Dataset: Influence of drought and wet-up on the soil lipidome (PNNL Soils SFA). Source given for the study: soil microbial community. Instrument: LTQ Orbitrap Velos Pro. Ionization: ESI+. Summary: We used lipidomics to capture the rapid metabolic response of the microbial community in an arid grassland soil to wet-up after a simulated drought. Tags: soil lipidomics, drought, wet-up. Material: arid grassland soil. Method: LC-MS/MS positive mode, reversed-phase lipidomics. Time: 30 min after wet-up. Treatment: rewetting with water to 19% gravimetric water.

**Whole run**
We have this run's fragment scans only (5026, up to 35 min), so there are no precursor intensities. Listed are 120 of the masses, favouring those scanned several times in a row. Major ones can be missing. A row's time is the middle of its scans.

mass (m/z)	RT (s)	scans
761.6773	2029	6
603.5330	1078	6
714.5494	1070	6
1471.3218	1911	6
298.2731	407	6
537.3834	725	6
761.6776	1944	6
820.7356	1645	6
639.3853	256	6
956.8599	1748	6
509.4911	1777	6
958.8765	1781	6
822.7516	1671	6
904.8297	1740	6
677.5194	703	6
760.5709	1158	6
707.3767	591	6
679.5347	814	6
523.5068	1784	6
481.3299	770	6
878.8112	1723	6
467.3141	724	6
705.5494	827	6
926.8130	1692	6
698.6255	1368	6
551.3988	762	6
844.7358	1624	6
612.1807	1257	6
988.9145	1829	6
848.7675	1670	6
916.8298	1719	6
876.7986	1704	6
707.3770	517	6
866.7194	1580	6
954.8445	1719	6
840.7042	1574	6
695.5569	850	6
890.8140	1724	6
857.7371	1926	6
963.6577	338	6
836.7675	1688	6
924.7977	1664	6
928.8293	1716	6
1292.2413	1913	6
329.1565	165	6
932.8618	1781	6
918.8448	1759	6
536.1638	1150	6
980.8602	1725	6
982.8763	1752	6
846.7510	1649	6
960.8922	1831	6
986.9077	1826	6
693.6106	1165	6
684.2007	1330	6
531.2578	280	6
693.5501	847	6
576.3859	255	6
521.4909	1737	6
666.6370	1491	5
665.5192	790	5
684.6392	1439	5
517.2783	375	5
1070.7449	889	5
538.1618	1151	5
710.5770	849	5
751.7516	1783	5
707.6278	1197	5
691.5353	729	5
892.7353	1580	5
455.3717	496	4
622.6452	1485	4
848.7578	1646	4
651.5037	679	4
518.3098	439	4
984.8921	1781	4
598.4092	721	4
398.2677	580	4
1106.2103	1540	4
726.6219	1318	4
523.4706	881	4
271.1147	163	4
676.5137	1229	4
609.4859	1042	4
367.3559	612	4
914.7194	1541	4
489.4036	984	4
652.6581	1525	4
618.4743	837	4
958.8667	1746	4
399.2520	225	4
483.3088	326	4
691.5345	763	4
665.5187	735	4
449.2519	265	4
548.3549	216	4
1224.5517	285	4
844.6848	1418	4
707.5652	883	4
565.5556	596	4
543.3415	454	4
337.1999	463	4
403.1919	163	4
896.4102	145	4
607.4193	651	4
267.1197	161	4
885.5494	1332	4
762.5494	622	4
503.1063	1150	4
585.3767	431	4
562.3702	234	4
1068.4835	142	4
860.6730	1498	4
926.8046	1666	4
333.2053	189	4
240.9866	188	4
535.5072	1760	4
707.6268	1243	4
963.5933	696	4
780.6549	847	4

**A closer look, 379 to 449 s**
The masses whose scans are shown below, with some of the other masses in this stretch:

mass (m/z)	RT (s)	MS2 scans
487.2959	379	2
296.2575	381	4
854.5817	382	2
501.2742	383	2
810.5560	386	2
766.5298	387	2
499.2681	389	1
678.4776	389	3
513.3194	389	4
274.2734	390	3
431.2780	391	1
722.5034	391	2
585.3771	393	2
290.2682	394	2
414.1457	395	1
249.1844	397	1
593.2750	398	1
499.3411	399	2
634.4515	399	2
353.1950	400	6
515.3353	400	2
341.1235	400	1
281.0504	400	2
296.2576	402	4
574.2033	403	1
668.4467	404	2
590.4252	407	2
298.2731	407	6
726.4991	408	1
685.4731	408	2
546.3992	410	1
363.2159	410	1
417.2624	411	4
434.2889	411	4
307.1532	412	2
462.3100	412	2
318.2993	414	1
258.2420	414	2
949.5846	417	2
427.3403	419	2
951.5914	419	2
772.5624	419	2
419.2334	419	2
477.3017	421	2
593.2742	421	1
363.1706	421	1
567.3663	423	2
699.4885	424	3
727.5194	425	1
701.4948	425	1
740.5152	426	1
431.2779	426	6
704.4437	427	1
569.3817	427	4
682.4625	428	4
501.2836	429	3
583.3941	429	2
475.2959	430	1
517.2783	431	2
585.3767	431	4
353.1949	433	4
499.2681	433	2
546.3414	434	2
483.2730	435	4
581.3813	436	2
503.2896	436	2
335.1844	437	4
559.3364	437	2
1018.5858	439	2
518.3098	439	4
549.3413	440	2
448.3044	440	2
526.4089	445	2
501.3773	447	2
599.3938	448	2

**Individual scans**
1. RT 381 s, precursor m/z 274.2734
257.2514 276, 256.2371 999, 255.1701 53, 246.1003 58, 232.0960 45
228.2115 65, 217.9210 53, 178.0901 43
Tentative composition C16H36NO2+. Much of the strong signal is not assigned to this ion.

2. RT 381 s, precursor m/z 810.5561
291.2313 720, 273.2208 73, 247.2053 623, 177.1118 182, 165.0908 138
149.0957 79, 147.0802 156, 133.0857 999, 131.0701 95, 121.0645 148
[M+NH4]+ of C41H76O14; a weak lead is CCCCCCCCCc1ccc(OCCOCCOCCOCCOCCOCCOCCOCCOCCOCCOCCOCCOCCO)cc1 or something close to it. Likely class: Phenol ethers.
Candidates for C41H76O14 [M+NH4]+, with the chance of each:
38% CCCCCCCCCc1ccc(OCCOCCOCCOCCOCCOCCOCCOCCOCCOCCOCCOCCOCCO)cc1
6% CCC(C)CCC(CC)c1ccc(OCCOCCOCCOCCOCCOCCOCCOCCOCCOCCOCCOCCOCCO)cc1
5% CCCCCCC(C)(C)c1ccc(OCCOCCOCCOCCOCCOCCOCCOCCOCCOCCOCCOCCOCCO)cc1
4% CCCCCC(C)(CC)c1ccc(OCCOCCOCCOCCOCCOCCOCCOCCOCCOCCOCCOCCOCCO)cc1
47% something else
Assigned peaks:
121.0645: C8H9O+
131.0701: C6H11O3+
133.0857: C6H13O3+
147.0802: C10H11O+
149.0957: C10H13O+
165.0908: C10H13O2+
177.1118: C8H17O4+
247.2053: C17H27O+
273.2208: C19H29O+
291.2313: C19H31O2+

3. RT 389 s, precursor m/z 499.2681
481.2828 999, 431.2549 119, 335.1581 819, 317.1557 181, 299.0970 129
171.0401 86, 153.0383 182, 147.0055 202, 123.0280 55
Tentative composition C29H39O7+. A better scan would help confirm this. Much of the strong signal is not assigned to this ion.

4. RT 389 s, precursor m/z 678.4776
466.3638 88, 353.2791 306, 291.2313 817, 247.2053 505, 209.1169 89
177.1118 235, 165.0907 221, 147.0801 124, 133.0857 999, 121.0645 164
[M+NH4]+ of C35H64O11; a weak lead is CCCCCCCCCc1ccc(OCCOCCOCCOCCOCCOCCOCCOCCOCCOCCO)cc1 or something close to it. Likely class: Phenol ethers.
Candidates for C35H64O11 [M+NH4]+, with the chance of each:
34% CCCCCCCCCc1ccc(OCCOCCOCCOCCOCCOCCOCCOCCOCCOCCO)cc1
6% CC(C)CC(C)CC(C)c1ccc(OCCOCCOCCOCCOCCOCCOCCOCCOCCOCCO)cc1
6% CCC(C)CCC(CC)c1ccc(OCCOCCOCCOCCOCCOCCOCCOCCOCCOCCO)cc1
4% CCCCCCC(C)(C)c1ccc(OCCOCCOCCOCCOCCOCCOCCOCCOCCOCCO)cc1
3% CC(C)CCCCCCc1ccc(OCCOCCOCCOCCOCCOCCOCCOCCOCCOCCO)cc1
47% something else
Assigned peaks:
121.0645: C8H9O+
133.0857: C6H13O3+
147.0801: C10H11O+
165.0907: C10H13O2+
177.1118: C8H17O4+
209.1169: C12H17O3+
247.2053: C17H27O+
291.2313: C19H31O2+

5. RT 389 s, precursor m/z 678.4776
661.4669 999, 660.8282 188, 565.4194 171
Composition C35H68NO11+; not identified further. A better scan would help confirm this. Much of the strong signal is not assigned to this ion.

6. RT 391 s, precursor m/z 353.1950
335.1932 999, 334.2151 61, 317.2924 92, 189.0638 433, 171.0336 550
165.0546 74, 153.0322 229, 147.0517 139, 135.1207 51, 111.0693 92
Composition C19H29O6+; not identified further. A better scan would help confirm this. Much of the strong signal is not assigned to this ion.

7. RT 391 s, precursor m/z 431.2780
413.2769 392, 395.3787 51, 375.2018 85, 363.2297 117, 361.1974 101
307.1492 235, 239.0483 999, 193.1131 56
Tentative composition C26H39O5+. A better scan would help confirm this. Much of the strong signal is not assigned to this ion.

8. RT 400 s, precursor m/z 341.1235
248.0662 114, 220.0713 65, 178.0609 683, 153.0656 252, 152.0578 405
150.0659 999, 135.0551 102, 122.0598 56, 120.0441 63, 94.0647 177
Likely alpha-(o-Nitro-p-tolylazo)acetoacetanilide, CC(=O)C(=NNc1ccc(C)cc1[N+](=O)[O-])C(=O)Nc1ccccc1 (C17H16N4O4, [M+H]+).
Candidates for C17H16N4O4 [M+H]+, with the chance of each:
78% alpha-(o-Nitro-p-tolylazo)acetoacetanilide, CC(=O)C(=NNc1ccc(C)cc1[N+](=O)[O-])C(=O)Nc1ccccc1
22% something else
Assigned peaks:
94.0647: C6H8N+
120.0441: C7H6NO+
122.0598: C7H8NO+
135.0551: C7H7N2O+
150.0659: C7H8N3O+
152.0578: C7H8N2O2+•
153.0656: C7H9N2O2+
178.0609: C8H8N3O2+
220.0713: C10H10N3O3+
248.0662: C11H10N3O4+ (C6H7N lost)

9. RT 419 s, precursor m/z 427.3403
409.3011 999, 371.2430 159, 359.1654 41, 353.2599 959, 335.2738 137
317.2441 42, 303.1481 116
Tentative composition C25H47O5+. A better scan would help confirm this. Much of the strong signal is not assigned to this ion.

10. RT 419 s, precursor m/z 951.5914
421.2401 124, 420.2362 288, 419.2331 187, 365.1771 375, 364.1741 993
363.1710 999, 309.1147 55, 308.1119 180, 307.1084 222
Tentative composition C56H87O8P2+. The selected precursor is its M+2 isotope peak.

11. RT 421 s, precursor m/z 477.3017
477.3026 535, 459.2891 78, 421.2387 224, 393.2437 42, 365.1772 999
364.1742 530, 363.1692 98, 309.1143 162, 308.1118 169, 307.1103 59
Precursor loses C4H8 to 421.2387.

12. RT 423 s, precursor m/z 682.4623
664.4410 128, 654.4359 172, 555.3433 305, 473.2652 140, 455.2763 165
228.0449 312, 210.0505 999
[M+H]+ of C36H63N3O9; a weak lead is Enniatin A, CCC(C)C1C(=O)OC(C(C)C)C(=O)N(C)C(C(C)CC)C(=O)OC(C(C)C)C(=O)N(C)C(C(C)CC)C(=O)OC(C(C)C)C(=O)N1C or something close to it. Likely class: Peptidomimetics. A better scan would help confirm this.
Assigned peaks:
210.0505: C8H8N3O4+
228.0449: C4H10N3O8+

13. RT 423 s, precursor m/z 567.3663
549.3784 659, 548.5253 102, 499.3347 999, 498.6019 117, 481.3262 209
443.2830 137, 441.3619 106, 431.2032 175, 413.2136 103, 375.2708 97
Composition C35H51O6+; not identified further. A better scan would help confirm this. Much of the strong signal is not assigned to this ion.

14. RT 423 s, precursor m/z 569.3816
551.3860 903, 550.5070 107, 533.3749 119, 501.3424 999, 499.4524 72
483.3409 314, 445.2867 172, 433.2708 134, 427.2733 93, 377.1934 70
Composition C35H53O6+; not identified further. A better scan would help confirm this. Much of the strong signal is not assigned to this ion.

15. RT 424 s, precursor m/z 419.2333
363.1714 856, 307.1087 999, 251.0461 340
[M+H]+ of C24H35O4P; a weak lead is CC(C)(C)c1ccc(OP(=O)(O)Oc2ccccc2C(C)(C)C)c(C(C)(C)C)c1 or something close to it. Likely class: Organic phosphoric acids and derivatives.
Candidates for C24H35O4P [M+H]+, with the chance of each:
22% CC(C)(C)c1ccc(OP(=O)(O)Oc2ccccc2C(C)(C)C)c(C(C)(C)C)c1
5% CC(C)(C)c1ccc(OP(=O)(O)Oc2ccc(C(C)(C)C)cc2C(C)(C)C)cc1 (in silico)
73% something else
Assigned peaks:
251.0461: C12H12O4P+
307.1087: C16H20O4P+
363.1714: C20H28O4P+ (C4H8 lost)

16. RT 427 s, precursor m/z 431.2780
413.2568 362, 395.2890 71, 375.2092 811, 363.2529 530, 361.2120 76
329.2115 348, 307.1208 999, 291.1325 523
Composition C26H39O5+; not identified further. A better scan would help confirm this. Much of the strong signal is not assigned to this ion.

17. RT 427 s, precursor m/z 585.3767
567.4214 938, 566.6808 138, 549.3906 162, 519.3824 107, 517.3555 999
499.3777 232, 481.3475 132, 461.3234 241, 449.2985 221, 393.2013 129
Composition C35H53O7+; not identified further. A better scan would help confirm this. Much of the strong signal is not assigned to this ion.

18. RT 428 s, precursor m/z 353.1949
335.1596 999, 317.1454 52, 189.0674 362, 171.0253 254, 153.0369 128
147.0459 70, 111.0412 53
Composition C19H29O6+; not identified further. A better scan would help confirm this. Much of the strong signal is not assigned to this ion.

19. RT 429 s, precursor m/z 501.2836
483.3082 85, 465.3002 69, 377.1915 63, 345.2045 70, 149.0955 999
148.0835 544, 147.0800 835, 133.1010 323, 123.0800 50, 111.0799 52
Ion C29H41O7+, likely [M+H]+ of C29H40O7; structure open.
Assigned peaks:
111.0799: C7H11O+
123.0800: C8H11O+
133.1010: C10H13+
147.0800: C10H11O+
149.0955: C10H13O+
345.2045: C21H29O4+

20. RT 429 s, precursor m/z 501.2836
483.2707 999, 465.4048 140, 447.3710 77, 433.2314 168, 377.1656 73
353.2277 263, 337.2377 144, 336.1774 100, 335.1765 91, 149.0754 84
Tentative composition C29H41O7+.
Assigned peaks:
337.2377: C20H33O4+
483.2707: C29H39O6+ (H2O lost)

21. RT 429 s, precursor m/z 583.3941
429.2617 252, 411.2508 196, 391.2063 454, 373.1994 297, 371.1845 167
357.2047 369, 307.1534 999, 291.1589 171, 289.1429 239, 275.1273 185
Unassigned.

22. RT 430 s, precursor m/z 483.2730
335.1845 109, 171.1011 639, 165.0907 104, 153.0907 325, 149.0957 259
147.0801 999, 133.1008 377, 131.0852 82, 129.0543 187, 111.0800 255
Tentative composition C29H39O6+.
Candidates for C29H38O6 [M+H]+, with the chance of each:
11% C=CCC1OC(c2ccc(CCC)cc2)OC2C(C(O)CO)OC(c3ccc(CCC)cc3)OC12
89% something else
Assigned peaks:
111.0800: C7H11O+
129.0543: C6H9O3+
131.0852: C10H11+
133.1008: C10H13+
147.0801: C10H11O+
149.0957: C10H13O+
153.0907: C9H13O2+
165.0907: C10H13O2+
171.1011: C9H15O3+
335.1845: C19H27O5+

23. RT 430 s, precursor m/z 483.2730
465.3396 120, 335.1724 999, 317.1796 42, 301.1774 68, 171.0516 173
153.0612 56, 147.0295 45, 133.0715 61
Tentative composition C29H39O6+. This ion alone may not settle the call. Much of the strong signal is not assigned to this ion.

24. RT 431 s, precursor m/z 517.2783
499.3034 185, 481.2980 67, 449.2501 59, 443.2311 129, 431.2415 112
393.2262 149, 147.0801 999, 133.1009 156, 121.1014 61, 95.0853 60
By mass alone: 133.1009 C10H13+, 121.1014 C9H13+, 95.0853 C7H11+.

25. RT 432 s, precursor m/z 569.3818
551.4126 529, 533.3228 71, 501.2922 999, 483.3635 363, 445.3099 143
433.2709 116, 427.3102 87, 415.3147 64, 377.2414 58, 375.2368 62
Composition C35H53O6+; not identified further. A better scan would help confirm this. Much of the strong signal is not assigned to this ion.

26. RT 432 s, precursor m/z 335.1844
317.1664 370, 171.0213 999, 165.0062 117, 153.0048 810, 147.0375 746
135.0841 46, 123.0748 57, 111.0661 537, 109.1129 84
Composition C19H27O5+; not identified further. This ion alone may not settle the call. Much of the strong signal is not assigned to this ion.

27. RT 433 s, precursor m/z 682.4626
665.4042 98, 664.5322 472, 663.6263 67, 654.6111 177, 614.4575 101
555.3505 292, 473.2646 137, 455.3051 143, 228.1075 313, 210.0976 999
[M+H]+ of C36H63N3O9; a weak lead is Enniatin A, CCC(C)C1C(=O)OC(C(C)C)C(=O)N(C)C(C(C)CC)C(=O)OC(C(C)C)C(=O)N(C)C(C(C)CC)C(=O)OC(C(C)C)C(=O)N1C or something close to it. Likely class: Peptidomimetics. A better scan would help confirm this.
Assigned peaks:
210.0976: C7H16NO6+
228.1075: C7H18NO7+
555.3505: C30H51O9+

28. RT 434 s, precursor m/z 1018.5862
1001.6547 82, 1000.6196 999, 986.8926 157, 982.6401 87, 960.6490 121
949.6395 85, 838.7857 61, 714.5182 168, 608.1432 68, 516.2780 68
Tentative composition C58H84NO14+. This ion alone may not settle the call.

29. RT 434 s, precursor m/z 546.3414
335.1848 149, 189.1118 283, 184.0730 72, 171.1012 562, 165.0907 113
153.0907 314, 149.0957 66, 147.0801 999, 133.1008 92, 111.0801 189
Tentative composition C31H48NO7+.
Assigned peaks:
111.0801: C7H11O+
133.1008: C10H13+
147.0801: C10H11O+
149.0957: C10H13O+
153.0907: C9H13O2+
165.0907: C10H13O2+
171.1012: C9H15O3+
189.1118: C9H17O4+
335.1848: C19H27O5+

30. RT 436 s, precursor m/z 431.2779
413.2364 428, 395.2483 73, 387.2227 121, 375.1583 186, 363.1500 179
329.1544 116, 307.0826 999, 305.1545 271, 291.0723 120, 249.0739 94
Composition C26H39O5+; not identified further. A better scan would help confirm this. Much of the strong signal is not assigned to this ion.

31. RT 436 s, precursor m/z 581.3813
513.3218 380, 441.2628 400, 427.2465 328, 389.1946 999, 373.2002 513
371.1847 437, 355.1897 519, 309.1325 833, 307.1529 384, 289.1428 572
Tentative composition C36H53O6+.
Assigned peaks:
289.1428: C17H21O4+
307.1529: C17H23O5+
309.1325: C16H21O6+
355.1897: C22H27O4+
371.1847: C22H27O5+
373.2002: C22H29O5+
389.1946: C22H29O6+
427.2465: C26H35O5+
441.2628: C27H37O5+
513.3218: C31H45O6+ (C5H8 lost)

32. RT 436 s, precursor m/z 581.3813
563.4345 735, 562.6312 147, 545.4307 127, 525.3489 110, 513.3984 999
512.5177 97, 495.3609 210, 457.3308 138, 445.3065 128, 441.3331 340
Tentative composition C36H53O6+.

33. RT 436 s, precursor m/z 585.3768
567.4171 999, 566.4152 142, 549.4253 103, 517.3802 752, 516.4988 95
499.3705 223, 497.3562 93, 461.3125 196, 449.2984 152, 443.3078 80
Composition C35H53O7+; not identified further. A better scan would help confirm this. Much of the strong signal is not assigned to this ion.

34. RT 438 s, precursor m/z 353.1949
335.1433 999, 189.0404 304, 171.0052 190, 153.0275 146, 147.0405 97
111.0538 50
Composition C19H29O6+; not identified further. A better scan would help confirm this. Much of the strong signal is not assigned to this ion.

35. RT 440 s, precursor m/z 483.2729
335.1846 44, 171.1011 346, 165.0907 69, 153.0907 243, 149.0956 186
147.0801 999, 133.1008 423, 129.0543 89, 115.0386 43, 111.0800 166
Tentative composition C29H39O6+.
Candidates for C29H38O6 [M+H]+, with the chance of each:
11% C=CCC1OC(c2ccc(CCC)cc2)OC2C(C(O)CO)OC(c3ccc(CCC)cc3)OC12
89% something else
Assigned peaks:
111.0800: C7H11O+
115.0386: C5H7O3+
129.0543: C6H9O3+
133.1008: C10H13+
147.0801: C10H11O+
149.0956: C10H13O+
153.0907: C9H13O2+
165.0907: C10H13O2+
171.1011: C9H15O3+
335.1846: C19H27O5+

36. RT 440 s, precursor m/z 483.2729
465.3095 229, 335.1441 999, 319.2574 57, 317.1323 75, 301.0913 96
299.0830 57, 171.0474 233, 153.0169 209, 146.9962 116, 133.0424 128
Tentative composition C29H39O6+. This ion alone may not settle the call. Much of the strong signal is not assigned to this ion.

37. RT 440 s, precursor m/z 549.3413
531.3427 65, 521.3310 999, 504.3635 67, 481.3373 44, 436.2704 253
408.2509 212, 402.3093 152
Composition C32H45N4O4+; not identified further. A better scan would help confirm this. Much of the strong signal is not assigned to this ion.

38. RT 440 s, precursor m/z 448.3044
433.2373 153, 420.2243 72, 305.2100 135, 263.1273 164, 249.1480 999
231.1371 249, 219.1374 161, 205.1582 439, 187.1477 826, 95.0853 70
Tentative composition C26H42NO5+.
Assigned peaks:
95.0853: C7H11+
187.1477: C14H19+
205.1582: C14H21O+
219.1374: C14H19O2+
231.1371: C15H19O2+
249.1480: C15H21O3+
263.1273: C15H19O4+
305.2100: C19H29O3+

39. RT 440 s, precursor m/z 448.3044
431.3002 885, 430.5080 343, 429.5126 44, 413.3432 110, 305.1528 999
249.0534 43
Tentative composition C26H42NO5+. A better scan would help confirm this. Much of the strong signal is not assigned to this ion.

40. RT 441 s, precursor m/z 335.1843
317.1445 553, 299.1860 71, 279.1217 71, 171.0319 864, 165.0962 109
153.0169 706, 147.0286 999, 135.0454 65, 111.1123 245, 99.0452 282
Tentative composition C19H27O5+.

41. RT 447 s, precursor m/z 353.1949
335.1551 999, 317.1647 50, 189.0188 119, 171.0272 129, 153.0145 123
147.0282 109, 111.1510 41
Composition C19H29O6+; not identified further. A better scan would help confirm this. Much of the strong signal is not assigned to this ion.

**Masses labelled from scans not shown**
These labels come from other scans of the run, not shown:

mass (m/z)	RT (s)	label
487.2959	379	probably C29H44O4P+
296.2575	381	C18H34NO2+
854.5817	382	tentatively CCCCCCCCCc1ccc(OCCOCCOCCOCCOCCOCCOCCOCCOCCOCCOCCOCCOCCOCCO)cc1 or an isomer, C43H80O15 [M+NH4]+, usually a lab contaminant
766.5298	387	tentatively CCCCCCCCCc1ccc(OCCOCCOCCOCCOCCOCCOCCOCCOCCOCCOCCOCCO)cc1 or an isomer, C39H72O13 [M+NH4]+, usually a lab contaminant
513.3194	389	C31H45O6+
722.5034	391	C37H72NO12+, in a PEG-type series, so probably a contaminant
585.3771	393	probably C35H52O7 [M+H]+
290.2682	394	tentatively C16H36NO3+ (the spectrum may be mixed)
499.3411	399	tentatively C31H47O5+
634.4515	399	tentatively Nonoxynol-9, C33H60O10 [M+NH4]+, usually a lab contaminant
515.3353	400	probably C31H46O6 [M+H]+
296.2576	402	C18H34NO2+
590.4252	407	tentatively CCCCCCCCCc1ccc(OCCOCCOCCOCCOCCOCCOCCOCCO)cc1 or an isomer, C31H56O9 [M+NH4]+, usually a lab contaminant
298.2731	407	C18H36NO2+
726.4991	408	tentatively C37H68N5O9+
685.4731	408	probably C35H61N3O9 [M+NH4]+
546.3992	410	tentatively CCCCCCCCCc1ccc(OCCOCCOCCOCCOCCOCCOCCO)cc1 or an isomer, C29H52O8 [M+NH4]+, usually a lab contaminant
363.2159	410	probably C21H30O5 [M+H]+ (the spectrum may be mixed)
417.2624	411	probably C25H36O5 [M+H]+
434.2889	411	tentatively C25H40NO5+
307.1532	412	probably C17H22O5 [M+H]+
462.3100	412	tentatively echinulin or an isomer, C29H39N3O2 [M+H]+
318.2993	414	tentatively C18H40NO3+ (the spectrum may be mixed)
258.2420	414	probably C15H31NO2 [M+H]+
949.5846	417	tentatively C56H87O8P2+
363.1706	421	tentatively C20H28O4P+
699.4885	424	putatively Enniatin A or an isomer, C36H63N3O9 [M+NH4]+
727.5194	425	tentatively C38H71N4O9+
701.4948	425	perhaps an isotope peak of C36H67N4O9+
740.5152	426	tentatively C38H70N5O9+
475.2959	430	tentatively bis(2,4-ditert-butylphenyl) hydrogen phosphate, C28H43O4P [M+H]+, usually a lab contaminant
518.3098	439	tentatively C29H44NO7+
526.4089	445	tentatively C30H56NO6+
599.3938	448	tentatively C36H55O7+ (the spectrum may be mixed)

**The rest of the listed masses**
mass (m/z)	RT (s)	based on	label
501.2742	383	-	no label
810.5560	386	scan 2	tentatively CCCCCCCCCc1ccc(OCCOCCOCCOCCOCCOCCOCCOCCOCCOCCOCCOCCOCCO)cc1 or an isomer, C41H76O14 [M+NH4]+, usually a lab contaminant
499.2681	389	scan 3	tentatively C29H39O7+ (the spectrum may be mixed)
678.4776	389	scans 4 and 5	tentatively CCCCCCCCCc1ccc(OCCOCCOCCOCCOCCOCCOCCOCCOCCOCCO)cc1 or an isomer, C35H64O11 [M+NH4]+, usually a lab contaminant
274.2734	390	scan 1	tentatively C16H36NO2+ (the spectrum may be mixed)
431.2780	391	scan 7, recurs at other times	tentatively C26H39O5+ (the spectrum may be mixed) (perhaps background, or a peak's tail)
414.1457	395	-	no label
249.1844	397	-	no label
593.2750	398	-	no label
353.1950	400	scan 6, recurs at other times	probably C19H29O6+ (the spectrum may be mixed) (perhaps background, or a peak's tail)
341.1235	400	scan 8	likely alpha-(o-Nitro-p-tolylazo)acetoacetanilide, C17H16N4O4 [M+H]+
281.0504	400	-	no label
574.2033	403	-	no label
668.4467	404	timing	probably [M+H]+ of the molecule that gives 685.4731 (C35H61N3O9)
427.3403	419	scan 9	tentatively C25H47O5+ (the spectrum may be mixed)
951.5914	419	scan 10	perhaps an isotope peak of C56H87O8P2+
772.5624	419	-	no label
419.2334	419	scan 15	tentatively CC(C)(C)c1ccc(OP(=O)(O)Oc2ccccc2C(C)(C)C)c(C(C)(C)C)c1 or an isomer, C24H35O4P [M+H]+, usually a lab contaminant
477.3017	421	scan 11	no label
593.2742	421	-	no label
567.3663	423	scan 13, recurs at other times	probably C35H51O6+ (the spectrum may be mixed) (perhaps background, or a peak's tail)
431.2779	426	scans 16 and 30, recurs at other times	probably C26H39O5+ (the spectrum may be mixed) (perhaps background, or a peak's tail)
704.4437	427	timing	probably [M+Na]+ of the molecule that gives 699.4885 (putatively Enniatin A or an isomer)
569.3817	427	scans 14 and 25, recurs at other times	probably C35H53O6+ (the spectrum may be mixed) (perhaps background, or a peak's tail)
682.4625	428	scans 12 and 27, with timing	probably [M+H]+ of the molecule that gives 699.4885 (putatively Enniatin A or an isomer)
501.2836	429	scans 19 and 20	probably C29H40O7 [M+H]+
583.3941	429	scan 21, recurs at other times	no label (perhaps background, or a peak's tail)
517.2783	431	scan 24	no label
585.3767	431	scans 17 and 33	probably C35H53O7+ (the spectrum may be mixed)
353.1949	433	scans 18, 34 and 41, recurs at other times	probably C19H29O6+ (the spectrum may be mixed) (perhaps background, or a peak's tail)
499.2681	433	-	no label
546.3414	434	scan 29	tentatively C31H48NO7+
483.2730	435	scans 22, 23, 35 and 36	tentatively C29H39O6+
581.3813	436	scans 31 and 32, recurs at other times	tentatively C36H53O6+ (perhaps background, or a peak's tail)
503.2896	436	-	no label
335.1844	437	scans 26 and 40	probably C19H27O5+ (the spectrum may be mixed)
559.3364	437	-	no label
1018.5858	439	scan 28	tentatively C58H84NO14+
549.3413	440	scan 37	probably C32H45N4O4+ (the spectrum may be mixed)
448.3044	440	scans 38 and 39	tentatively C26H42NO5+
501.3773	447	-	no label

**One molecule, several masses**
- At 408 s, 2 masses probably come from one molecule, C35H61N3O9: 685.4731 [M+NH4]+ and 668.4467 [M+H]+.
- At 424 s, 3 masses probably come from one molecule, putatively Enniatin A or an isomer (C36H63N3O9): 699.4885 [M+NH4]+, 682.4625 [M+H]+ and 704.4437 [M+Na]+.